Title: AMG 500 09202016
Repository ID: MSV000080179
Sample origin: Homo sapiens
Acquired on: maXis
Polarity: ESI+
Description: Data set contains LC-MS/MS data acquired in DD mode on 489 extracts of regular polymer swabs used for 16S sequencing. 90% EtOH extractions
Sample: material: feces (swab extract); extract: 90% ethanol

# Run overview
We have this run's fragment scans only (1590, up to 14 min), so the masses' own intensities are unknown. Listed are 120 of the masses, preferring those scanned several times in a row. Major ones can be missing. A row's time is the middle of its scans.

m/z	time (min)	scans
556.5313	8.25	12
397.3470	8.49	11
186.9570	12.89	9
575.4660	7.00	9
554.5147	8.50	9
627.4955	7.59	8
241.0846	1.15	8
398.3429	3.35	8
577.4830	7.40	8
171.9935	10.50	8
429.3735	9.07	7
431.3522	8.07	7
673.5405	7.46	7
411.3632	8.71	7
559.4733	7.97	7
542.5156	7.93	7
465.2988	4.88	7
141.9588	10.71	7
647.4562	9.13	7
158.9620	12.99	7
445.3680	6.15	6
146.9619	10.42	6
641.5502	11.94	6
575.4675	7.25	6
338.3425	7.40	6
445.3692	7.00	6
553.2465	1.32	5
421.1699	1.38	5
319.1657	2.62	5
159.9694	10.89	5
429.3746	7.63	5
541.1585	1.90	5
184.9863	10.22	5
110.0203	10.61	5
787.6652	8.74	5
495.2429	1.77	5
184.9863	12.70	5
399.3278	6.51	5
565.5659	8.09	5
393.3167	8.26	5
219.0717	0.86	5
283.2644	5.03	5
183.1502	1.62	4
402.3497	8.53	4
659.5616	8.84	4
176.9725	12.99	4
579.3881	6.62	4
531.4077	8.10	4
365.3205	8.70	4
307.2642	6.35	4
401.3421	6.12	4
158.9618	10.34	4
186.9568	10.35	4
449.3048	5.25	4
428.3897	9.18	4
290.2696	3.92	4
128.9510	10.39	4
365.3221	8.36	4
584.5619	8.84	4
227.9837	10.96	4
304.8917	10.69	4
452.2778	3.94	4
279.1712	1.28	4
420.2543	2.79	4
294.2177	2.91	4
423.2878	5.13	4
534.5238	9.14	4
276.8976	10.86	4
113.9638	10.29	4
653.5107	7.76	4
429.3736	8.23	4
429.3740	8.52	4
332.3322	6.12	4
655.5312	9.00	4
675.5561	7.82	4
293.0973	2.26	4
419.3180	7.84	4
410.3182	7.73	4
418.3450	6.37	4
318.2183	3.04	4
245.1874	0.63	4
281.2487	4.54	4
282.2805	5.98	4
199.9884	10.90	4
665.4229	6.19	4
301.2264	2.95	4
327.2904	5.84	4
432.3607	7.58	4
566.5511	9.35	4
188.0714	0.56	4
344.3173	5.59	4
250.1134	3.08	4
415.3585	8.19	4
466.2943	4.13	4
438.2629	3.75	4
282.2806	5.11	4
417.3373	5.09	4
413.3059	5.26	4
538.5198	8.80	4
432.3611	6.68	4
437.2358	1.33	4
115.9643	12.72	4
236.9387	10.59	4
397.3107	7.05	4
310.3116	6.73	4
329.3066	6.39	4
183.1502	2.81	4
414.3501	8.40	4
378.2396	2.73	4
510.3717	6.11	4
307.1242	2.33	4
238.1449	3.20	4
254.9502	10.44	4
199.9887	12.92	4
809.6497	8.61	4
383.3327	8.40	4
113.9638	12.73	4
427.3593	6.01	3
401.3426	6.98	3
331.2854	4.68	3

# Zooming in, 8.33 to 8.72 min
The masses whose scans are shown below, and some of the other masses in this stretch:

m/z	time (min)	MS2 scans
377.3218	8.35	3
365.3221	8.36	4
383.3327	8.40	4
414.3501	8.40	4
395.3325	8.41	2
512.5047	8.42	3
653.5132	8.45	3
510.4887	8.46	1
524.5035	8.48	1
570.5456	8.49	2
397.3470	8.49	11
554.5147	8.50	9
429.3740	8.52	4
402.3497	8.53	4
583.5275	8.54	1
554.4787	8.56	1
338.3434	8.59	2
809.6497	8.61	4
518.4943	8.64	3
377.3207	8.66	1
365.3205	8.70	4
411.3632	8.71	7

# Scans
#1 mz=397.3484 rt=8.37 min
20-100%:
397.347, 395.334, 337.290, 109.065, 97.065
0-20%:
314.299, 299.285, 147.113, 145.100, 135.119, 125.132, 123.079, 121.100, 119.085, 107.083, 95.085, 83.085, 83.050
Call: Likely formula C28H44O ([M+H]+, ion C28H45O+). (p = 0.74). Class: Steroids and steroid derivatives.
Possible structures for C28H44O [M+H]+ (probability): C=CC(C)CCCC(C)C1CCC2C3CCC4=CC(=O)CCC4(C)C3CCC12C, p=14% | C=C(C)C(C)CCC(C)C1CCC2C3CCC4=CC(=O)CCC4(C)C3CCC12C, p=12% | CC(C)=C(C)CCC(C)C1CCC2C3CCC4=CC(=O)CCC4(C)C3CCC12C, p=10% | Ergosta-4,24(28)-dien-3-one, C=C(CCC(C)C1CCC2C3CCC4=CC(=O)CCC4(C)C3CCC12C)C(C)C, p=5% | none of these, p=59%
Fragment ions: 83.050 = C5H7O+ | 83.085 = C6H11+ | 95.085 = C7H11+ | 97.065 = C6H9O+ | 109.065 = C7H9O+ | 119.085 = C9H11+ | 125.132 = C9H17+ | 337.290 = C25H37+ (C3H8O lost) | 397.347 = C28H45O+ precursor

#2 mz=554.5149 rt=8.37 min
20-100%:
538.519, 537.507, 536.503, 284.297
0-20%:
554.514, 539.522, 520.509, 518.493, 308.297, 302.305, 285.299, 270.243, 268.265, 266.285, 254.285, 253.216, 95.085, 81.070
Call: Likely formula C34H67NO4 ([M+H]+, ion C34H68NO4+). (p = 0.96). Class: Sphingolipids.
Fragment ions: 81.070 = C6H9+ | 253.216 = C16H29O2+ | 254.285 = C17H36N+ | 266.285 = C18H36N+ | 270.243 = C16H32NO2+ | 284.297 = C18H38NO+ | 302.305 = C18H40NO2+ | 308.297 = C20H38NO+ | 518.493 = C34H64NO2+ (2 H2O lost) | 536.503 = C34H66NO3+ (H2O lost) | 554.514 = C34H68NO4+ precursor

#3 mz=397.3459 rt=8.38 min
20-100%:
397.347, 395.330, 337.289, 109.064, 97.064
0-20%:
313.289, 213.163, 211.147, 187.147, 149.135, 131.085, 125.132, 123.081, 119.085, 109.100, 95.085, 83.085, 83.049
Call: Likely formula C28H44O ([M+H]+, ion C28H45O+). (p = 0.97). Class: Steroids and steroid derivatives.
Possible structures for C28H44O [M+H]+ (probability): CC(C)C(C)C=CC(C)C1CCC2C3CCC4=CC(=O)CCC4(C)C3CCC12C, p=11% | none of these, p=89%
Fragment ions: 83.049 = C5H7O+ | 83.085 = C6H11+ | 97.064 = C6H9O+ | 119.085 = C9H11+ | 123.081 = C8H11O+ | 125.132 = C9H17+ | 131.085 = C10H11+ | 211.147 = C16H19+ (C12H26O lost) | 213.163 = C16H21+ (C12H24O lost) | 313.289 = C23H37+ (C5H8O lost) | 337.289 = C25H37+ (C3H8O lost) | 397.347 = C28H45O+ precursor

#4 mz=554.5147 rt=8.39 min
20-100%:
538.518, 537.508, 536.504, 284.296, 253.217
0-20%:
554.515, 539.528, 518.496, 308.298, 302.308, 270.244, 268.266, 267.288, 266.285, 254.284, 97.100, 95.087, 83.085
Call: Likely formula C34H67NO4 ([M+H]+, ion C34H68NO4+). (p = 0.96). Class: Sphingolipids.
Fragment ions: 83.085 = C6H11+ | 95.087 = C7H11+ | 253.217 = C16H29O2+ | 254.284 = C17H36N+ | 266.285 = C18H36N+ | 270.244 = C16H32NO2+ | 284.296 = C18H38NO+ | 308.298 = C20H38NO+ | 518.496 = C34H64NO2+ (2 H2O lost) | 536.504 = C34H66NO3+ (H2O lost) | 554.515 = C34H68NO4+ precursor

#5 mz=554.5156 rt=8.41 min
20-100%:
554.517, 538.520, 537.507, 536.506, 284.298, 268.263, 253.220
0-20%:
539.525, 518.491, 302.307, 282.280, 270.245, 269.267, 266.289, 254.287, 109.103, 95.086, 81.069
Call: Likely formula C34H67NO4 ([M+H]+, ion C34H68NO4+).

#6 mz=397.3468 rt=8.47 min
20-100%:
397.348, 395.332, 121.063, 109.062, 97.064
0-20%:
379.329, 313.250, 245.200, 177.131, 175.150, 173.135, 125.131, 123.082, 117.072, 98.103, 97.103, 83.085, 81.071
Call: Best ion formula, uncertain: C28H45O+.

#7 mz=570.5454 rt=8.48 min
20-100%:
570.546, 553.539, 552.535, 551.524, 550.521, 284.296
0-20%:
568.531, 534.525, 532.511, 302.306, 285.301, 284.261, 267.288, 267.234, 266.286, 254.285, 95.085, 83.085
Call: The ion is C35H72NO4+.

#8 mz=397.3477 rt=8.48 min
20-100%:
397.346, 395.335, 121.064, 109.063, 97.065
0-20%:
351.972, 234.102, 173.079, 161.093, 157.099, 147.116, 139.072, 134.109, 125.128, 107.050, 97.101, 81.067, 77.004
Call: Best ion formula, uncertain: C28H45O+. (p = 0.60).
Possible structures for C28H44O [M+H]+ (probability): CC(C)C(C)C=CC(C)C1CCC2C3CCC4=CC(=O)CCC4(C)C3CCC12C, p=14% | CC(C)=C(C)CCC(C)C1CCC2C3CCC4=CC(=O)CCC4(C)C3CCC12C, p=8% | C=CC(C)CCCC(C)C1CCC2C3CCC4=CC(=O)CCC4(C)C3CCC12C, p=6% | Ergosta-4,24(28)-dien-3-one, C=C(CCC(C)C1CCC2C3CCC4=CC(=O)CCC4(C)C3CCC12C)C(C)C, p=5% | C=C(C)C(C)CCC(C)C1CCC2C3CCC4=CC(=O)CCC4(C)C3CCC12C, p=4% | none of these, p=63%
Fragment ions: 97.065 = C6H9O+ | 97.101 = C7H13+ | 107.050 = C7H7O+ | 121.064 = C8H9O+ | 397.346 = C28H45O+ precursor

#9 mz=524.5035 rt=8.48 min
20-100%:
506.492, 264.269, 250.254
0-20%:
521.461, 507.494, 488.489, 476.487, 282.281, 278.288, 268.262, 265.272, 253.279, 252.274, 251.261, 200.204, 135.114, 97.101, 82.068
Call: [M+H]+ of Cer 33:1;O2, C33H65NO3 (rule-based lipid annotation).
Fragment ions: 250.254 = C17H32N+ | 264.269 = C18H34N+ | 282.281 = C18H36NO+ | 506.492 = C33H64NO2+ (H2O lost)

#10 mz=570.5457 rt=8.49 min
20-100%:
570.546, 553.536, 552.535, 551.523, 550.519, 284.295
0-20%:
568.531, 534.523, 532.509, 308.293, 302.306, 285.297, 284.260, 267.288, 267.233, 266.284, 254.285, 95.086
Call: The ion is C35H72NO4+.

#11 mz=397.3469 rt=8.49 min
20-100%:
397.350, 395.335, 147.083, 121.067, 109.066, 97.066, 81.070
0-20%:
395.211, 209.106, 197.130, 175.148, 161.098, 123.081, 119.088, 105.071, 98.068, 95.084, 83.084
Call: The ion is C28H45O+. A better scan would help confirm this.

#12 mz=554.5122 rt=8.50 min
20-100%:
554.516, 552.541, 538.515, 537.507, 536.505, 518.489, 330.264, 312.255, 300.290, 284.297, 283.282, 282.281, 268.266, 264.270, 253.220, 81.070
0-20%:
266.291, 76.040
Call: Best ion formula, uncertain: C34H68NO4+. A better scan would help confirm this. (p = 0.88).
Fragment ions: 76.040 = C2H6NO2+ | 81.070 = C6H9+ | 264.270 = C18H34N+ | 268.266 = C17H34NO+ | 282.281 = C18H36NO+ | 284.297 = C18H38NO+ | 300.290 = C18H38NO2+ | 312.255 = C18H34NO3+ | 330.264 = C18H36NO4+ | 536.505 = C34H66NO3+ (H2O lost) | 554.516 = C34H68NO4+ precursor

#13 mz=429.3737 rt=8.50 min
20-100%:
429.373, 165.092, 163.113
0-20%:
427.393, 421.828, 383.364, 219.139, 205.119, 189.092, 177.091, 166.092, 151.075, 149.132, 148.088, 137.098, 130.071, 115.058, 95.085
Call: The ion is C29H49O2+. (p = 0.99).
Fragment ions: 95.085 = C7H11+ | 137.098 = C9H13O+ | 149.132 = C11H17+ | 151.075 = C9H11O2+ | 163.113 = C11H15O+ | 165.092 = C10H13O2+ | 177.091 = C11H13O2+ | 189.092 = C12H13O2+ | 219.139 = C14H19O2+ | 429.373 = C29H49O2+ precursor

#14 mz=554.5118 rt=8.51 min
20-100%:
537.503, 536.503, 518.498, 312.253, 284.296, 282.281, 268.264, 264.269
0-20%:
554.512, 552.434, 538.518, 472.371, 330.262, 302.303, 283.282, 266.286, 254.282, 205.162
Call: Mass differences fit H2O to 536.503.

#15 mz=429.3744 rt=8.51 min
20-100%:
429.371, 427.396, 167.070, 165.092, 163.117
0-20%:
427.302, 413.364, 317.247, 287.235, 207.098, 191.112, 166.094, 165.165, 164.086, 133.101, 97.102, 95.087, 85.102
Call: The ion is C29H49O2+.

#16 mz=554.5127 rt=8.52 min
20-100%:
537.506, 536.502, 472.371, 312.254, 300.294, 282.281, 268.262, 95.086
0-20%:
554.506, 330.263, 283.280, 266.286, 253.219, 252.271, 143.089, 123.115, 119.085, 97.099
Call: Best ion formula, uncertain: C34H68NO4+. (p = 0.60).
Fragment ions: 95.086 = C7H11+ | 119.085 = C9H11+ | 266.286 = C18H36N+ | 282.281 = C18H36NO+ | 312.254 = C18H34NO3+ | 330.263 = C18H36NO4+ | 536.502 = C34H66NO3+ (H2O lost)

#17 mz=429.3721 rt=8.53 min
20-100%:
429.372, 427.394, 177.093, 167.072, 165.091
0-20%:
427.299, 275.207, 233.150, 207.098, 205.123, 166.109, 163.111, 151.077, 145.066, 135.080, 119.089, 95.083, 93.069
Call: Best ion formula, uncertain: C29H49O2+.

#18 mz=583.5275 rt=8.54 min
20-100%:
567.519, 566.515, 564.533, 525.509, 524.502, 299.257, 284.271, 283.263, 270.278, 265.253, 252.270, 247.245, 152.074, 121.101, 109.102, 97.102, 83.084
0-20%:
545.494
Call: Likely formula C36H70O5 ([M+H]+, ion C36H71O5+). Some main peaks are unassigned, so the spectrum may be mixed.

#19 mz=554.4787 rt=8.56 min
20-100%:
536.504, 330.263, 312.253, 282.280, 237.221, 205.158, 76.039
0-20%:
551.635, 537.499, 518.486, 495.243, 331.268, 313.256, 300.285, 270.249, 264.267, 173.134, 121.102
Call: Best ion formula, uncertain: C33H64NO5+.

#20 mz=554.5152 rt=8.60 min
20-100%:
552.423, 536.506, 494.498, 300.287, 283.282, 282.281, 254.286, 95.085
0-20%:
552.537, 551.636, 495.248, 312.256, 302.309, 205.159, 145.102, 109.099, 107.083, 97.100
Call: A weak lead: Cer 34:1;O3, C34H67NO4, [M+H]+. (p = 0.58).
Fragment ions: 95.085 = C7H11+ | 97.100 = C7H13+ | 145.102 = C11H13+ | 205.159 = C14H21O+ | 254.286 = C17H36N+ | 282.281 = C18H36NO+ | 312.256 = C18H34NO3+ | 494.498 = C32H64NO2+ (C2H4O2 lost) | 536.506 = C34H66NO3+ (H2O lost)

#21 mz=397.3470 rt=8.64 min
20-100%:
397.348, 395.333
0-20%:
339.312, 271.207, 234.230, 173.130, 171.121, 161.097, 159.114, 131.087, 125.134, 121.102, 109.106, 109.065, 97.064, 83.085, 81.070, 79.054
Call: Likely formula C28H44O ([M+H]+, ion C28H45O+).

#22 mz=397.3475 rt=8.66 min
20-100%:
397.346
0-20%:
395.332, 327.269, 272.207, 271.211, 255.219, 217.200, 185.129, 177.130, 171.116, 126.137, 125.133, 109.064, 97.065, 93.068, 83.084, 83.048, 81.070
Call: Likely formula C28H44O ([M+H]+, ion C28H45O+). (p = 0.93). Class: Steroids and steroid derivatives.
Possible structures for C28H44O [M+H]+ (probability): CC(C)C(C)C=CC(C)C1CCC2C3CCC4=CC(=O)CCC4(C)C3CCC12C, p=45% | CCC(C=CCC1CCC2C3CCC4=CC(=O)CCC4(C)C3CCC12C)C(C)C, p=7% | C=CC(C)CCCC(C)C1CCC2C3CCC4=CC(=O)CCC4(C)C3CCC12C, p=5% | none of these, p=43%
Fragment ions: 81.070 = C6H9+ | 97.065 = C6H9O+ | 109.064 = C7H9O+ | 125.133 = C9H17+ | 327.269 = C23H35O+ (C5H10 lost) | 397.346 = C28H45O+ precursor

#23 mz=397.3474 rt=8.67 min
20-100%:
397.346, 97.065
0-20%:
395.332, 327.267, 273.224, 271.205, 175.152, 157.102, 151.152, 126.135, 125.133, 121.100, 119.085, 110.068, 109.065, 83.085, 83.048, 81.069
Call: Likely formula C28H44O ([M+H]+, ion C28H45O+). (p = 0.92). Class: Steroids and steroid derivatives.
Possible structures for C28H44O [M+H]+ (probability): CC(C)C(C)C=CC(C)C1CCC2C3CCC4=CC(=O)CCC4(C)C3CCC12C, p=45% | CCC(C=CCC1CCC2C3CCC4=CC(=O)CCC4(C)C3CCC12C)C(C)C, p=7% | C=CC(C)CCCC(C)C1CCC2C3CCC4=CC(=O)CCC4(C)C3CCC12C, p=5% | none of these, p=43%
Fragment ions: 81.069 = C6H9+ | 83.085 = C6H11+ | 97.065 = C6H9O+ | 109.065 = C7H9O+ | 125.133 = C9H17+ | 157.102 = C12H13+ | 397.346 = C28H45O+ precursor

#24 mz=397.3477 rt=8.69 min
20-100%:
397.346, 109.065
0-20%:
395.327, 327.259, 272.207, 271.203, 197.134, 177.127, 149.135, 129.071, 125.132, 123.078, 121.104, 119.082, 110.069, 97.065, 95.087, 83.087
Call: Likely formula C28H44O ([M+H]+, ion C28H45O+). (p = 0.92). Class: Steroids and steroid derivatives.
Possible structures for C28H44O [M+H]+ (probability): CC(C)C(C)C=CC(C)C1CCC2C3CCC4=CC(=O)CCC4(C)C3CCC12C, p=45% | CCC(C=CCC1CCC2C3CCC4=CC(=O)CCC4(C)C3CCC12C)C(C)C, p=7% | CC(C)=CCCC(C)(C)C1CCC2C3CCC4=CC(=O)CCC4(C)C3CCC21C, p=4% | none of these, p=44%
Fragment ions: 83.087 = C6H11+ | 97.065 = C6H9O+ | 109.065 = C7H9O+ | 125.132 = C9H17+ | 129.071 = C10H9+ | 177.127 = C12H17O+ | 197.134 = C15H17+ | 397.346 = C28H45O+ precursor

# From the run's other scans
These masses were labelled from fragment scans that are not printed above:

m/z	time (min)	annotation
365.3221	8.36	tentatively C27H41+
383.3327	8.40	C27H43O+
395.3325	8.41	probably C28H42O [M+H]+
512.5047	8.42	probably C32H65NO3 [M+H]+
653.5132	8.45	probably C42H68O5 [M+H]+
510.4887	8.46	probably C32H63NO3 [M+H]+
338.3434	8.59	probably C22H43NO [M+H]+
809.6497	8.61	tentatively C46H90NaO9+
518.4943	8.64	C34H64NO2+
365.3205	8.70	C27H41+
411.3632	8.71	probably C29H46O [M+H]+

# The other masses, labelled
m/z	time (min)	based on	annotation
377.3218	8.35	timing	probably [M+H-H2O]+ of the molecule that gives 395.3325 (C28H42O)
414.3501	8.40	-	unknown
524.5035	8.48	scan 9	Cer 33:1;O2, C33H65NO3 [M+H]+
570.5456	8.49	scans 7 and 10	probably C35H72NO4+
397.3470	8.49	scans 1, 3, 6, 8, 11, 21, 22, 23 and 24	probably C28H44O [M+H]+
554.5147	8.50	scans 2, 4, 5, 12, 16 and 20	tentatively Cer 34:1;O3, C34H67NO4 [M+H]+
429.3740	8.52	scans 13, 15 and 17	C29H49O2+
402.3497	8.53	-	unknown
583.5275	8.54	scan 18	probably C36H70O5 [M+H]+ (the spectrum may be mixed)
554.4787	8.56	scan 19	tentatively C33H64NO5+
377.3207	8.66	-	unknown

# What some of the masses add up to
- At 8.41 min, 2 masses probably come from one molecule, C28H42O: 395.3325 [M+H]+ and 377.3218 [M+H-H2O]+.